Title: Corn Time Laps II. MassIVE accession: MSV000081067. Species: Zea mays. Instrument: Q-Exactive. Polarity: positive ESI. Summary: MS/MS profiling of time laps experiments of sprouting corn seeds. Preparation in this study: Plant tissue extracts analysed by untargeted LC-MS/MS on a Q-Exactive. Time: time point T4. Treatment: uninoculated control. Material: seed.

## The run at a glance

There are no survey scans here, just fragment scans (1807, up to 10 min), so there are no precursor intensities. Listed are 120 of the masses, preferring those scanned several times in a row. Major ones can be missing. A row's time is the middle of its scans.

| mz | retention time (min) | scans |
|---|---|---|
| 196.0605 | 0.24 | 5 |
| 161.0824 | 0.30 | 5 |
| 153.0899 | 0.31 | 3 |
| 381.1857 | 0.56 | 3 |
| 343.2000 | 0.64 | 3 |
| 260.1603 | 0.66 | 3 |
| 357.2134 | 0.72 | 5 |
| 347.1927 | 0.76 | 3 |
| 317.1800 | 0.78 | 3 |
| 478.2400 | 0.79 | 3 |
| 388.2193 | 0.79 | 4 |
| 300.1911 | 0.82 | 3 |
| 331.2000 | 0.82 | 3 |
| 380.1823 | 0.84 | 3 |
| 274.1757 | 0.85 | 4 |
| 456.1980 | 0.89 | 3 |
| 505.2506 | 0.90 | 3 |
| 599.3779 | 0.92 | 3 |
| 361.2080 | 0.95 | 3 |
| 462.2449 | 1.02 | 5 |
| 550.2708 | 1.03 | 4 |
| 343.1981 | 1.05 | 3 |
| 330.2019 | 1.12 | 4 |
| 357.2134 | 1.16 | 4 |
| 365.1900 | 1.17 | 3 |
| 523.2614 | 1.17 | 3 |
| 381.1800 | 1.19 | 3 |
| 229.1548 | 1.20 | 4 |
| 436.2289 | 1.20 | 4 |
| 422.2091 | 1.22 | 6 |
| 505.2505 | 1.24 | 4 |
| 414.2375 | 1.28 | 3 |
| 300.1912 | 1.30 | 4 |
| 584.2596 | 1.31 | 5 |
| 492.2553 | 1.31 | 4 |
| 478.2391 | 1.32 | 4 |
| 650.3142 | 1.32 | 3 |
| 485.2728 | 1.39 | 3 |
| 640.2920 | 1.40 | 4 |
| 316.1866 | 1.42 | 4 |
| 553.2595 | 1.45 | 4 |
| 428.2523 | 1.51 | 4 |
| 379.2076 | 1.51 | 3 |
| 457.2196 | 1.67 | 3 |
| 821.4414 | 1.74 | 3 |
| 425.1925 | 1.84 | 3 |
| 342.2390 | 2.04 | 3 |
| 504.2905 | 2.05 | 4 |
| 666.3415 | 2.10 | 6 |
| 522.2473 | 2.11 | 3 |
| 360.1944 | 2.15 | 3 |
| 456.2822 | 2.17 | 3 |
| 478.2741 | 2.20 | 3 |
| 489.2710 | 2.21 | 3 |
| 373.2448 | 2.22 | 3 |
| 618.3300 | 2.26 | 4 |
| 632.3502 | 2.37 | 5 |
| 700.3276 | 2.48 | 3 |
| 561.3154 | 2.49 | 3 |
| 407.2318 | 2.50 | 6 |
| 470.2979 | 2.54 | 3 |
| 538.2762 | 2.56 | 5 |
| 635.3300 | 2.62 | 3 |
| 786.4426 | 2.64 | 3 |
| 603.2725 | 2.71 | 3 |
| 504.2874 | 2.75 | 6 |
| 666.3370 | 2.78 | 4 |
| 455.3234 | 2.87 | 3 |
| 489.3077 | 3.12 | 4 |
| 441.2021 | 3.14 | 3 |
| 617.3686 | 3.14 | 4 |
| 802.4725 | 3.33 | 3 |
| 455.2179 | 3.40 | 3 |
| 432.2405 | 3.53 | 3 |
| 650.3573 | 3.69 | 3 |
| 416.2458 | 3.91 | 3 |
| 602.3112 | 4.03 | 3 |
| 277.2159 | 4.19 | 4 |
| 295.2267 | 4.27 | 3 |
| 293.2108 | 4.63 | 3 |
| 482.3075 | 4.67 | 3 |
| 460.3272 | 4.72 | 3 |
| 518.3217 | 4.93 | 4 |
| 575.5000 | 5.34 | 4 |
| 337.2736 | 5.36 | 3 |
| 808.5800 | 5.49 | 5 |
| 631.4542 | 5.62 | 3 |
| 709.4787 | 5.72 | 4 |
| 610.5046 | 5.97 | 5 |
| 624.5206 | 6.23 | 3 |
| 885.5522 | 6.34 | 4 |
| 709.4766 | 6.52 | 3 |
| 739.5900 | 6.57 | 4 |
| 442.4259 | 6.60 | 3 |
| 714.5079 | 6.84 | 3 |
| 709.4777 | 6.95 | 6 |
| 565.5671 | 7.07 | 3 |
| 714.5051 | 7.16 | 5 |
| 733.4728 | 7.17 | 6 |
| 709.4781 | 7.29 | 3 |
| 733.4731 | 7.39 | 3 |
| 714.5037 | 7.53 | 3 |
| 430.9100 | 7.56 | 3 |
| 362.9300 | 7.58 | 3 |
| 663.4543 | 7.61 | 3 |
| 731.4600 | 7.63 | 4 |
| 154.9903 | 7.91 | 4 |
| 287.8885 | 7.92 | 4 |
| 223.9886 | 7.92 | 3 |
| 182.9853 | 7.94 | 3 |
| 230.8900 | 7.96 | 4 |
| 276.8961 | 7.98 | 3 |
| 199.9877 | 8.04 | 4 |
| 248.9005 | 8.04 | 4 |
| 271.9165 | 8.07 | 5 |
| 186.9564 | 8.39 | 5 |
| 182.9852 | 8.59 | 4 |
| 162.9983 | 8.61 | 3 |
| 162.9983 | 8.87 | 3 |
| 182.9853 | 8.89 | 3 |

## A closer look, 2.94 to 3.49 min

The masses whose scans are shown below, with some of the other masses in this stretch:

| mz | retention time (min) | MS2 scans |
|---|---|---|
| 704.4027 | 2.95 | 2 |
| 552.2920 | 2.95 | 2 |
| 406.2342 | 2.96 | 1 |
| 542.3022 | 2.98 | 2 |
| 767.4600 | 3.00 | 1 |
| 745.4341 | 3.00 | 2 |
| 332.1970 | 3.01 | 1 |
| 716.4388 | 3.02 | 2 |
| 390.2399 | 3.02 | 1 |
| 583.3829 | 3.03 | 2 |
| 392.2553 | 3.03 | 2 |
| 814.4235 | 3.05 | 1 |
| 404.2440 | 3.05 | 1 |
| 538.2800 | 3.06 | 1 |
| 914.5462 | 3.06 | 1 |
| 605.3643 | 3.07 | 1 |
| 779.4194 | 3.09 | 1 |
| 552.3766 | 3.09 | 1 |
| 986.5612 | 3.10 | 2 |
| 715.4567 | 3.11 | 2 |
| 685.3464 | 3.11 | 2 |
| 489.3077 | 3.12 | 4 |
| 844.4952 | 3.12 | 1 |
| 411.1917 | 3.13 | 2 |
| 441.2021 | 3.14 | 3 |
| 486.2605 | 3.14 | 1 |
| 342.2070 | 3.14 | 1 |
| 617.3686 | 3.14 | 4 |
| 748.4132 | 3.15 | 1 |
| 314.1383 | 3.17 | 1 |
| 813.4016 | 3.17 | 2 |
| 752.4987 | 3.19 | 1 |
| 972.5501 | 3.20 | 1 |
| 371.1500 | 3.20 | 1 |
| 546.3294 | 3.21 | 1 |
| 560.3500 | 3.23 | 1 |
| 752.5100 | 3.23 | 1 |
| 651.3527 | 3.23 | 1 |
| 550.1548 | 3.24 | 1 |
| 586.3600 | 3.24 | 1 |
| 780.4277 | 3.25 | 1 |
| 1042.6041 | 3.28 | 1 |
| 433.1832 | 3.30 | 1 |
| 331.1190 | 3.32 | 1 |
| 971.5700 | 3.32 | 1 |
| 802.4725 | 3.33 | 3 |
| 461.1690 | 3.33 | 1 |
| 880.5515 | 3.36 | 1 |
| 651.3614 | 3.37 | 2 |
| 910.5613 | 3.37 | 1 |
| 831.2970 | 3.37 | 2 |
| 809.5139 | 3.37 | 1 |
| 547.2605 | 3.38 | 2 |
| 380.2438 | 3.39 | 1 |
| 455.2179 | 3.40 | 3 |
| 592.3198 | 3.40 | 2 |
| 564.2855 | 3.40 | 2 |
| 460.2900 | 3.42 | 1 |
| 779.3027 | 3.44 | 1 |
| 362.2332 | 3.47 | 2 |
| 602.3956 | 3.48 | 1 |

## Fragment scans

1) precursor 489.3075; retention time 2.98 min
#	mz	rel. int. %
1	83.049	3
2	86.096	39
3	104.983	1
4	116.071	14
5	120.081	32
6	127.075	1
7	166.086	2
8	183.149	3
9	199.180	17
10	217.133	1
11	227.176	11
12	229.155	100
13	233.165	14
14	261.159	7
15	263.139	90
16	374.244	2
Ion formula probably C26H41N4O5+.
Peak formulas, by exact mass:
- 86.096: C5H12N+
- 116.071: C5H10NO2+
- 120.081: C8H10N+
- 199.180: C11H23N2O+
- 227.176: C12H23N2O2+
- 229.155: C11H21N2O3+
- 233.165: C14H21N2O+
- 261.159: C15H21N2O2+
- 263.139: C14H19N2O3+

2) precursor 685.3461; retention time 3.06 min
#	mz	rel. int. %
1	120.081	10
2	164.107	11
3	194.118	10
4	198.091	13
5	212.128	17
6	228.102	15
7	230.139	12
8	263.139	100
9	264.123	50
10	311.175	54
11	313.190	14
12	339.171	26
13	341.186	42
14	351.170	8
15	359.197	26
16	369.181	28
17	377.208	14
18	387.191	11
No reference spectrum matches. No formula scored well. By mass alone: 120.081 C8H10N+.

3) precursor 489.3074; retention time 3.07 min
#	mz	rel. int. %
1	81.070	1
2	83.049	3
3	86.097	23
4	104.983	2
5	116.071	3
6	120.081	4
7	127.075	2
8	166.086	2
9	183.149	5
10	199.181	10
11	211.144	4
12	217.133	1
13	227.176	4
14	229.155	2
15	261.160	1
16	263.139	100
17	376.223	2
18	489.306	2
Ion formula probably C26H41N4O5+.
Peak formulas, by exact mass:
- 86.097: C5H12N+
- 183.149: C10H19N2O+
- 199.181: C11H23N2O+
- 211.144: C11H19N2O2+
- 263.139: C14H19N2O3+
- 489.306: precursor

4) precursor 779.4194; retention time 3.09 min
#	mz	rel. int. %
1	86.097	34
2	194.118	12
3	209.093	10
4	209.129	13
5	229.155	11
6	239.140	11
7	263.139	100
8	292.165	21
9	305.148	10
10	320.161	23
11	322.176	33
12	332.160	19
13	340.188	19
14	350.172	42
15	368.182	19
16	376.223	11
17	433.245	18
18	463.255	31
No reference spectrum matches. No formula scored well. By mass alone: 86.097 C5H12N+. Possible markers: 86.097 (leucine or isoleucine immonium).

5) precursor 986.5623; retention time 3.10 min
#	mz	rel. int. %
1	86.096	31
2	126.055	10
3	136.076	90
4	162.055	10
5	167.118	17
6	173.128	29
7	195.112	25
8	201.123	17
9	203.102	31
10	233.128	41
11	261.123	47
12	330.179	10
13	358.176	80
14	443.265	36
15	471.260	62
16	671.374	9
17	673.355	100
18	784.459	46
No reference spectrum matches. No formula scored well. By mass alone: 86.096 C5H12N+. Possible markers: 86.096 (leucine or isoleucine immonium).

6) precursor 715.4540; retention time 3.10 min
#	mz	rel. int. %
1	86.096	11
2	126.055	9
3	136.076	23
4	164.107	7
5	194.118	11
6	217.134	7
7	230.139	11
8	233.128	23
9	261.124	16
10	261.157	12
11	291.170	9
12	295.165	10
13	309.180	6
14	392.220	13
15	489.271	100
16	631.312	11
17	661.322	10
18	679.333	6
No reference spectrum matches. No formula scored well. By mass alone: 164.107 C10H14NO+, 126.055 C6H8NO2+, 86.096 C5H12N+.

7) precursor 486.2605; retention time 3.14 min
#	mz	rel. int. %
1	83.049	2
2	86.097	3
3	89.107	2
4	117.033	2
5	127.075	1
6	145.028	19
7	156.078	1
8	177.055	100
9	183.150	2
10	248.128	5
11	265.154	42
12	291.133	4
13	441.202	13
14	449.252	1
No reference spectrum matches. Formula candidates: C26H36N3O6+ 0.13. Losses from the precursor: C2H7N to 441.202.

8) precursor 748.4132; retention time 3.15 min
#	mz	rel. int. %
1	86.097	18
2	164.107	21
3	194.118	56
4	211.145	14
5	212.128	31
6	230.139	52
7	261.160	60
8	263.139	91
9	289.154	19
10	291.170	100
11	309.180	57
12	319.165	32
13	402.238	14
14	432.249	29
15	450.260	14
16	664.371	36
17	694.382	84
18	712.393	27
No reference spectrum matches. No formula scored well. Losses from the precursor: 2 H2O to 712.393, 3 H2O to 694.382. By mass alone: 86.097 C5H12N+. Possible markers: 86.097 (leucine or isoleucine immonium).

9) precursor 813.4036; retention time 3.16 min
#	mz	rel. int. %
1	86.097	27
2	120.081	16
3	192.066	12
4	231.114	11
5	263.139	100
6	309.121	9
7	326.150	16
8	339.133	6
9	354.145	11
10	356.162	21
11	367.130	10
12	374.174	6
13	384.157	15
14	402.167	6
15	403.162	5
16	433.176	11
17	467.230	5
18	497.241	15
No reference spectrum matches. No formula scored well. By mass alone: 120.081 C8H10N+, 86.097 C5H12N+. Possible markers: 120.081 (phenylalanine immonium), 86.097 (leucine or isoleucine immonium).

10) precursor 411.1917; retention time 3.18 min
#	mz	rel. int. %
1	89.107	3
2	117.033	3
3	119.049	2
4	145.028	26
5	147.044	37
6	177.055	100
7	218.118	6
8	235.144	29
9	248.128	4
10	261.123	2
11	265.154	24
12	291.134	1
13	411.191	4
[M+H]+ of C23H26N2O5, probably COc1cc(C=CC(=O)NCCCCNC(=O)C=Cc2ccc(O)cc2)ccc1O. Class: Cinnamic acids and derivatives.
Peak formulas, by exact mass:
- 145.028: C9H5O2+
- 147.044: C9H7O2+ coumaroyl acylium
- 177.055: C10H9O3+ feruloyl acylium
- 218.118: C13H16NO2+ (piece *CCCCNC(=O)C=Cc1ccc(O)cc1)
- 235.144: C13H19N2O2+ (piece *NCCCCNC(=O)C=Cc1ccc(O)cc1)
- 265.154: C14H21N2O3+
- 411.191: precursor
Chance of each structure for C23H26N2O5 [M+H]+:
- COc1cc(C=CC(=O)NCCCCNC(=O)C=Cc2ccc(O)cc2)ccc1O 73%
- Coumaroyl feruloylputrescine, COc1cc(C=CC(=O)N(CCCCN)C(=O)C=Cc2ccc(O)cc2)ccc1O 4%
- none of these 23%

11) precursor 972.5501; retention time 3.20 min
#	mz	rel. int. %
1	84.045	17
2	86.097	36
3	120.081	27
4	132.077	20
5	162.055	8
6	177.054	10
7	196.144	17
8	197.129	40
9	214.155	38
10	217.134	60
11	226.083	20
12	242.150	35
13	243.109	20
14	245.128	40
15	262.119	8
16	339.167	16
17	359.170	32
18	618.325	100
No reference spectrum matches. No formula scored well. By mass alone: 120.081 C8H10N+, 86.097 C5H12N+, 84.045 C4H6NO+. Possible markers: 120.081 (phenylalanine immonium), 86.097 (leucine or isoleucine immonium), 84.045 (glutamate or glutamine fragment).

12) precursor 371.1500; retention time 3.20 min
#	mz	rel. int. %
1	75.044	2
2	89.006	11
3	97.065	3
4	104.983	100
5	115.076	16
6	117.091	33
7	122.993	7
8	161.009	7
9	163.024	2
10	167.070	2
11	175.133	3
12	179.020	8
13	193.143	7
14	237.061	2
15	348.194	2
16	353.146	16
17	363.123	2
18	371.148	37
Ion formula probably C21H23O6+. This scan alone may not settle the call.
Peak formulas, by exact mass:
- 104.983: C2HO5+
- 115.076: C6H11O2+
- 117.091: C6H13O2+
- 371.148: precursor
Chance of each structure for C21H24O7 [M+H-H2O]+:
- Simulanol, COc1cc(C2Oc3c(OC)cc(C=CCO)cc3C2CO)cc(OC)c1O 11%
- none of these 89%

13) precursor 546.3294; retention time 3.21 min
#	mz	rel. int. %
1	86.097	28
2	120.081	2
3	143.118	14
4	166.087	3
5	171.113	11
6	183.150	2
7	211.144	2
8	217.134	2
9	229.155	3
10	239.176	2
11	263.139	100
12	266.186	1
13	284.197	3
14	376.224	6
Likely formula C28H43N5O6 ([M+H]+, ion C28H44N5O6+).
Peak formulas, by exact mass:
- 86.097: C5H12N+
- 143.118: C7H15N2O+
- 171.113: C8H15N2O2+
- 263.139: C14H19N2O3+
- 376.224: C20H30N3O4+

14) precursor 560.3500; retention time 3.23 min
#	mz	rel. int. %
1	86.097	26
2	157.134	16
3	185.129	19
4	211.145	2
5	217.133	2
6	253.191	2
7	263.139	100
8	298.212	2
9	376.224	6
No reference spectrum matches. No formula scored well. By mass alone: 157.134 C8H17N2O+, 86.097 C5H12N+. Possible markers: 86.097 (leucine or isoleucine immonium).

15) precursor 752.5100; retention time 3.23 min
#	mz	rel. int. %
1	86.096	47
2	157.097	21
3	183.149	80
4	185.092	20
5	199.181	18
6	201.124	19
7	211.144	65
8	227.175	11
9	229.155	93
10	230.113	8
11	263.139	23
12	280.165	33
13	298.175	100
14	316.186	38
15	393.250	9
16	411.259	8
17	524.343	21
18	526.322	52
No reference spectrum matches. No formula scored well. By mass alone: 86.096 C5H12N+. Possible markers: 86.096 (leucine or isoleucine immonium).

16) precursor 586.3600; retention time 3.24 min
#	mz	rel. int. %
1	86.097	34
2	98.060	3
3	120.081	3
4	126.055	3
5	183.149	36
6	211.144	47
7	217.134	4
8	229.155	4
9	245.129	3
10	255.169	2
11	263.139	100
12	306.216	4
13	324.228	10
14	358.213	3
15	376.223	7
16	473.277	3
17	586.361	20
Tentatively CC(C)CC(N)C(=O)N1CCCC1C(=O)NC(CC(C)C)C(=O)N1CCCC1C(=O)NC(Cc1ccccc1)C(=O)O or a related isomer (C31H47N5O6, [M+H]+).
Peak formulas, by exact mass:
- 86.097: C5H12N+
- 183.149: C10H19N2O+
- 211.144: C11H19N2O2+
- 229.155: C11H21N2O3+
- 263.139: C14H19N2O3+
- 306.216: C17H28N3O2+
- 324.228: C17H30N3O3+
- 376.223: C20H30N3O4+
- 586.361: precursor
Chance of each structure for C31H47N5O6 [M+H]+:
- CC(C)CC(N)C(=O)N1CCCC1C(=O)NC(CC(C)C)C(=O)N1CCCC1C(=O)NC(Cc1ccccc1)C(=O)O 34%
- none of these 66%

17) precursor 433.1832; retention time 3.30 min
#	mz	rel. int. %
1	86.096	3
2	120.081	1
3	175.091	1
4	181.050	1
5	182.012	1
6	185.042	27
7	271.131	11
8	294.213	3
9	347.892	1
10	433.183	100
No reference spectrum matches. No formula scored well. Losses from the precursor: C6H10O5 to 271.131. By mass alone: 86.096 C5H12N+.

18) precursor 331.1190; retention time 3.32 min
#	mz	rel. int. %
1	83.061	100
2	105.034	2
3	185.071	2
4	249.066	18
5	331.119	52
[M+H]+ of C19H14N4O2; best candidate, uncertain: Auranthine, O=C1NC2CCc3nc4ccccc4c(=O)n3C2=Nc2ccccc21.
Peak formulas, by exact mass:
- 83.061: C4H7N2+
- 249.066: C15H9N2O2+
- 331.119: precursor
Chance of each structure for C19H14N4O2 [M+H]+:
- Auranthine, O=C1NC2CCc3nc4ccccc4c(=O)n3C2=Nc2ccccc21 58%
- Cn1cncc1C1(O)c2ccccc2-n2c1nc1ccccc1c2=O (in silico) 3%
- N#CCCC1NC(=O)c2ccccc2-n2c1nc1ccccc1c2=O 3%
- none of these 36%

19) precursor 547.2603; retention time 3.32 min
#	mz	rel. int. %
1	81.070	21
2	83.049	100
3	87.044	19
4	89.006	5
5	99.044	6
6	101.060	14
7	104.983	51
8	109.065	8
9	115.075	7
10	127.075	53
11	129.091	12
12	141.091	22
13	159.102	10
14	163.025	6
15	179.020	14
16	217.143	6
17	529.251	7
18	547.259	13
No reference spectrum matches. Formula candidates: C23H47O10S2+ 0.60. Top candidate: [M+H]+ of C23H46O10S2. If C23H47O10S2+: peaks explained: 529.251 C23H45O9S2+, 217.143 C11H21O4+, 159.102 C8H15O3+, 141.091 C8H13O2+, 129.091 C7H13O2+, 127.075 C7H11O2+, 115.075 C6H11O2+, 109.065 C7H9O+, 101.060 C5H9O2+, 99.044 C5H7O2+, 89.006 C3H5OS+, 87.044 C4H7O2+, 83.049 C5H7O+, 81.070 C6H9+.

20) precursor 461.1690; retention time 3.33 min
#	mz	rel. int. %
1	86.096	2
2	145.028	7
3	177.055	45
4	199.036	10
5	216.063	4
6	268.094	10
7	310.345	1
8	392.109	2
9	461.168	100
Likely formula C24H26N2O6 ([M+Na]+, ion C24H26N2NaO6+). Class: Cinnamic acids and derivatives.
Peak formulas, by exact mass:
- 145.028: C9H5O2+
- 177.055: C10H9O3+
- 199.036: C10H8NaO3+
- 216.063: C10H11NNaO3+
- 268.094: C14H15NNaO3+
- 392.109: C20H19NNaO6+
- 461.168: precursor
Chance of each structure for C24H26N2O6 [M+Na]+:
- COc1cc(C=CC(=O)NCC=CCNC(=O)C=Cc2ccc(O)c(OC)c2)ccc1O (in silico) 10%
- COc1cc(C=CC(=O)NC2CCC2NC(=O)C=Cc2ccc(O)c(OC)c2)ccc1O (in silico) 5%
- COc1ccc(C=CC(=O)NC2CC(NC(=O)C=Cc3ccc(OC)c(O)c3)C2)cc1O 4%
- COc1cc(C=CC(=O)N2CCN(C(=O)C=Cc3ccc(O)c(OC)c3)CC2)ccc1O 3%
- none of these 78%

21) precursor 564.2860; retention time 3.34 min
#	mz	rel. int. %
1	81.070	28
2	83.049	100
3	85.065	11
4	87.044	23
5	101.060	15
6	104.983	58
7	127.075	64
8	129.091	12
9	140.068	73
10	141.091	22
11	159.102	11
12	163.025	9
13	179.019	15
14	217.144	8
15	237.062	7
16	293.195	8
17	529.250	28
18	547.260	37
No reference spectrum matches. Formula candidates: C26H43N3NaO9+ 0.13. Losses from the precursor: NH3 to 547.260, H2O + NH3 to 529.250. By mass alone: 129.091 C7H13O2+, 101.060 C5H9O2+, 87.044 C4H7O2+, 81.070 C6H9+.

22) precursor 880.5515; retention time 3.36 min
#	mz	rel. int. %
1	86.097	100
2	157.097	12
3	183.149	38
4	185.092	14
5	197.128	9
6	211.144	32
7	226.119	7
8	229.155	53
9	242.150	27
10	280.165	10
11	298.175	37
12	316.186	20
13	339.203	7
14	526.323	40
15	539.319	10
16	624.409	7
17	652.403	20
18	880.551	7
Ion formula probably C42H74N9O11+.
Peak formulas, by exact mass:
- 86.097: C5H12N+
- 157.097: C7H13N2O2+
- 183.149: C10H19N2O+
- 185.092: C8H13N2O3+
- 197.128: C10H17N2O2+
- 211.144: C11H19N2O2+
- 226.119: C10H16N3O3+
- 229.155: C11H21N2O3+
- 242.150: C11H20N3O3+
- 280.165: C14H22N3O3+
- 298.175: C14H24N3O4+
- 880.551: precursor

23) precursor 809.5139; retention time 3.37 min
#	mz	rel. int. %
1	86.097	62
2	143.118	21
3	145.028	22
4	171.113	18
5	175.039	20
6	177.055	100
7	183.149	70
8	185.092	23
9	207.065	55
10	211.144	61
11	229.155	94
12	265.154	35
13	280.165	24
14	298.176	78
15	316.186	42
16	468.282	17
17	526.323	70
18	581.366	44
Ion formula probably C39H69N8O10+.
Peak formulas, by exact mass:
- 86.097: C5H12N+
- 143.118: C7H15N2O+
- 145.028: C9H5O2+
- 171.113: C8H15N2O2+
- 175.039: C10H7O3+
- 177.055: C10H9O3+
- 183.149: C10H19N2O+
- 185.092: C8H13N2O3+
- 207.065: C11H11O4+
- 211.144: C11H19N2O2+
- 229.155: C11H21N2O3+
- 265.154: C14H21N2O3+
- 280.165: C14H22N3O3+
- 298.176: C14H24N3O4+
- 526.323: C25H44N5O7+

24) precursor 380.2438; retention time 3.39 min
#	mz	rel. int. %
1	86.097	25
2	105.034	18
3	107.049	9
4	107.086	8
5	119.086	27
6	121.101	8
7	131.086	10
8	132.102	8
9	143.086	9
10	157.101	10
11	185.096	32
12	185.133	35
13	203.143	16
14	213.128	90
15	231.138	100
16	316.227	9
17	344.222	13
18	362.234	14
Likely formula C21H33NO5 ([M+H]+, ion C21H34NO5+).
Peak formulas, by exact mass:
- 86.097: C5H12N+
- 105.034: C7H5O+
- 107.049: C7H7O+
- 107.086: C8H11+
- 119.086: C9H11+
- 121.101: C9H13+
- 131.086: C10H11+
- 132.102: C6H14NO2+
- 143.086: C11H11+
- 157.101: C12H13+
- 185.096: C13H13O+
- 185.133: C14H17+
- 203.143: C14H19O+
- 231.138: C15H19O2+
- 316.227: C20H30NO2+
- 344.222: C21H30NO3+
- 362.234: C21H32NO4+

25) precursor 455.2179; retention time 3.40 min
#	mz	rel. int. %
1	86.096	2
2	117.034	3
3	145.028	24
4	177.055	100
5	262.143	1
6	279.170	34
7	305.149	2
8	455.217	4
Likely formula C25H30N2O6 ([M+H]+, ion C25H31N2O6+). Class: Cinnamic acids and derivatives.
Peak formulas, by exact mass:
- 145.028: C9H5O2+
- 177.055: C10H9O3+
- 279.170: C15H23N2O3+
- 455.217: precursor
Chance of each structure for C25H30N2O6 [M+H]+:
- COc1cc(C=CC(=O)NCCCCCNC(=O)C=Cc2ccc(O)c(OC)c2)ccc1O (in silico) 21%
- none of these 79%

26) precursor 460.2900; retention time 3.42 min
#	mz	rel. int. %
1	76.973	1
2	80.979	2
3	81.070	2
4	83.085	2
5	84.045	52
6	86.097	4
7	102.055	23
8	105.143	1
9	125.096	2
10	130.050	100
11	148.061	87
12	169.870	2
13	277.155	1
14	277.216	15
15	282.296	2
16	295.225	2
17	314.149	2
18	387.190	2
Likely formula C23H41NO8 ([M+H]+, ion C23H42NO8+).
Peak formulas, by exact mass:
- 84.045: C4H6NO+
- 102.055: C4H8NO2+
- 130.050: C5H8NO3+
- 148.061: C5H10NO4+
- 277.216: C18H29O2+

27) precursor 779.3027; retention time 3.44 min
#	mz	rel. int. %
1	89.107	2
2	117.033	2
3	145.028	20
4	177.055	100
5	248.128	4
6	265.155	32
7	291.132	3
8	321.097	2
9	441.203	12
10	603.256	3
Likely formula C40H46N2O14 ([M+H]+, ion C40H47N2O14+). Class: Cinnamic acids and derivatives.
Peak formulas, by exact mass:
- 145.028: C9H5O2+
- 177.055: C10H9O3+
- 248.128: C14H18NO3+
- 265.155: C14H21N2O3+
- 441.203: C24H29N2O6+

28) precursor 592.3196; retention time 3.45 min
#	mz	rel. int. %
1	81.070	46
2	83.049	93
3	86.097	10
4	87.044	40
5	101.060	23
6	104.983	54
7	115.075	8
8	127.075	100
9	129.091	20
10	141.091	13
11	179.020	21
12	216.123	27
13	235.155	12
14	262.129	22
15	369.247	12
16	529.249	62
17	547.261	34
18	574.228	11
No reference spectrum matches. No formula scored well. Losses from the precursor: C2H7N to 547.261. By mass alone: 87.044 C4H7O2+, 86.097 C5H12N+, 83.049 C5H7O+, 81.070 C6H9+.

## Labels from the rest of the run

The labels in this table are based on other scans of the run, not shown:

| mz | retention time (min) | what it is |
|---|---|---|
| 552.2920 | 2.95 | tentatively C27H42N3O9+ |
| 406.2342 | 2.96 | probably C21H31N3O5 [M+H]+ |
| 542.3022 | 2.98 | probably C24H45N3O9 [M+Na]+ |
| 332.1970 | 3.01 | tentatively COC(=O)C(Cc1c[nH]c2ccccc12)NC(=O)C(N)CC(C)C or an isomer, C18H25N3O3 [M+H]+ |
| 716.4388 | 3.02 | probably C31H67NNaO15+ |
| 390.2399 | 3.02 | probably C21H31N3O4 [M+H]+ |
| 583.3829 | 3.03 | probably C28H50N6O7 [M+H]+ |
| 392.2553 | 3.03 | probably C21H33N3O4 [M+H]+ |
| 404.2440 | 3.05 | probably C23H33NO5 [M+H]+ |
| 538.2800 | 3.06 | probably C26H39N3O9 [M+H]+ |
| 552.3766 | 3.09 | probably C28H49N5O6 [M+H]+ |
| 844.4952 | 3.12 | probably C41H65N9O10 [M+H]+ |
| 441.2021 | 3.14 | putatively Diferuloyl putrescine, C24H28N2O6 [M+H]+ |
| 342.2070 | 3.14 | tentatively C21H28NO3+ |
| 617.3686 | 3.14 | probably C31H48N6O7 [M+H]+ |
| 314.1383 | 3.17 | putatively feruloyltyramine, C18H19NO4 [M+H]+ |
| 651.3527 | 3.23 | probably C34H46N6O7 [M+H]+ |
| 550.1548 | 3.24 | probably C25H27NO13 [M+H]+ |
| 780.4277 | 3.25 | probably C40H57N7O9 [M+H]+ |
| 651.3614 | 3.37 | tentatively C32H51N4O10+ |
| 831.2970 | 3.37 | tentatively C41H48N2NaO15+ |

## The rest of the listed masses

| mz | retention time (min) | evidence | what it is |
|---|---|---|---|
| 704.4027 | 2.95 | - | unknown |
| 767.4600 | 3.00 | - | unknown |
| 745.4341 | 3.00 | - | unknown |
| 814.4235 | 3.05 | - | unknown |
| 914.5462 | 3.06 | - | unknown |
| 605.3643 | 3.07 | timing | probably [M+Na]+ of the molecule that gives 583.3829 (C28H50N6O7) |
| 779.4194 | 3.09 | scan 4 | unknown |
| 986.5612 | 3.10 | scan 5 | unknown |
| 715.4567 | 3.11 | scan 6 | unknown |
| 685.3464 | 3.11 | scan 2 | unknown |
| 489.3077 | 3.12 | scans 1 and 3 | tentatively C26H41N4O5+ |
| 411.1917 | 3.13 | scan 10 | likely COc1cc(C=CC(=O)NCCCCNC(=O)C=Cc2ccc(O)cc2)ccc1O, C23H26N2O5 [M+H]+ |
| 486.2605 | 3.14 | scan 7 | unknown |
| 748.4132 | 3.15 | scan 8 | unknown |
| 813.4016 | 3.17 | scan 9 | unknown |
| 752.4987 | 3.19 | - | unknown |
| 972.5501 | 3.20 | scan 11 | unknown |
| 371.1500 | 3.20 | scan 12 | tentatively C21H23O6+ |
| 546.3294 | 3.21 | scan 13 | probably C28H43N5O6 [M+H]+ |
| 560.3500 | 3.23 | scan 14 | unknown |
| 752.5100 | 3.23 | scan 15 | unknown |
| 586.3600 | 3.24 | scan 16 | tentatively CC(C)CC(N)C(=O)N1CCCC1C(=O)NC(CC(C)C)C(=O)N1CCCC1C(=O)NC(Cc1ccccc1)C(=O)O or an isomer, C31H47N5O6 [M+H]+ |
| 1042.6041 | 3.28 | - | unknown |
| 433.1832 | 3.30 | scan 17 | unknown |
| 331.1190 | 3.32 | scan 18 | tentatively Auranthine, C19H14N4O2 [M+H]+ |
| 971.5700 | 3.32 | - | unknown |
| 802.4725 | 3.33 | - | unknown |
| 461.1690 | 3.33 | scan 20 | probably C24H26N2O6 [M+Na]+ |
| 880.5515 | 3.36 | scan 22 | tentatively C42H74N9O11+ |
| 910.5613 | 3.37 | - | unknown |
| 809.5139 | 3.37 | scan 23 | tentatively C39H69N8O10+ |
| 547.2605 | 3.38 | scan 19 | unknown |
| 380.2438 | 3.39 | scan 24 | probably C21H33NO5 [M+H]+ |
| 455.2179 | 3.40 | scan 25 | probably C25H30N2O6 [M+H]+ |
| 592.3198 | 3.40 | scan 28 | unknown |
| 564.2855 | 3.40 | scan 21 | unknown |
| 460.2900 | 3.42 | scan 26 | probably C23H41NO8 [M+H]+ |
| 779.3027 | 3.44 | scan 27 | probably C40H46N2O14 [M+H]+ |
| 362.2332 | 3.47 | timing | probably [M+H-H2O]+ of the molecule that gives 380.2438 (C21H33NO5) |
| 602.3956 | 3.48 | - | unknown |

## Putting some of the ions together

- At 3.03 min, 2 masses probably come from one molecule, C28H50N6O7: 583.3829 [M+H]+ and 605.3643 [M+Na]+.
- At 3.39 min, 2 masses probably come from one molecule, C21H33NO5: 380.2438 [M+H]+ and 362.2332 [M+H-H2O]+.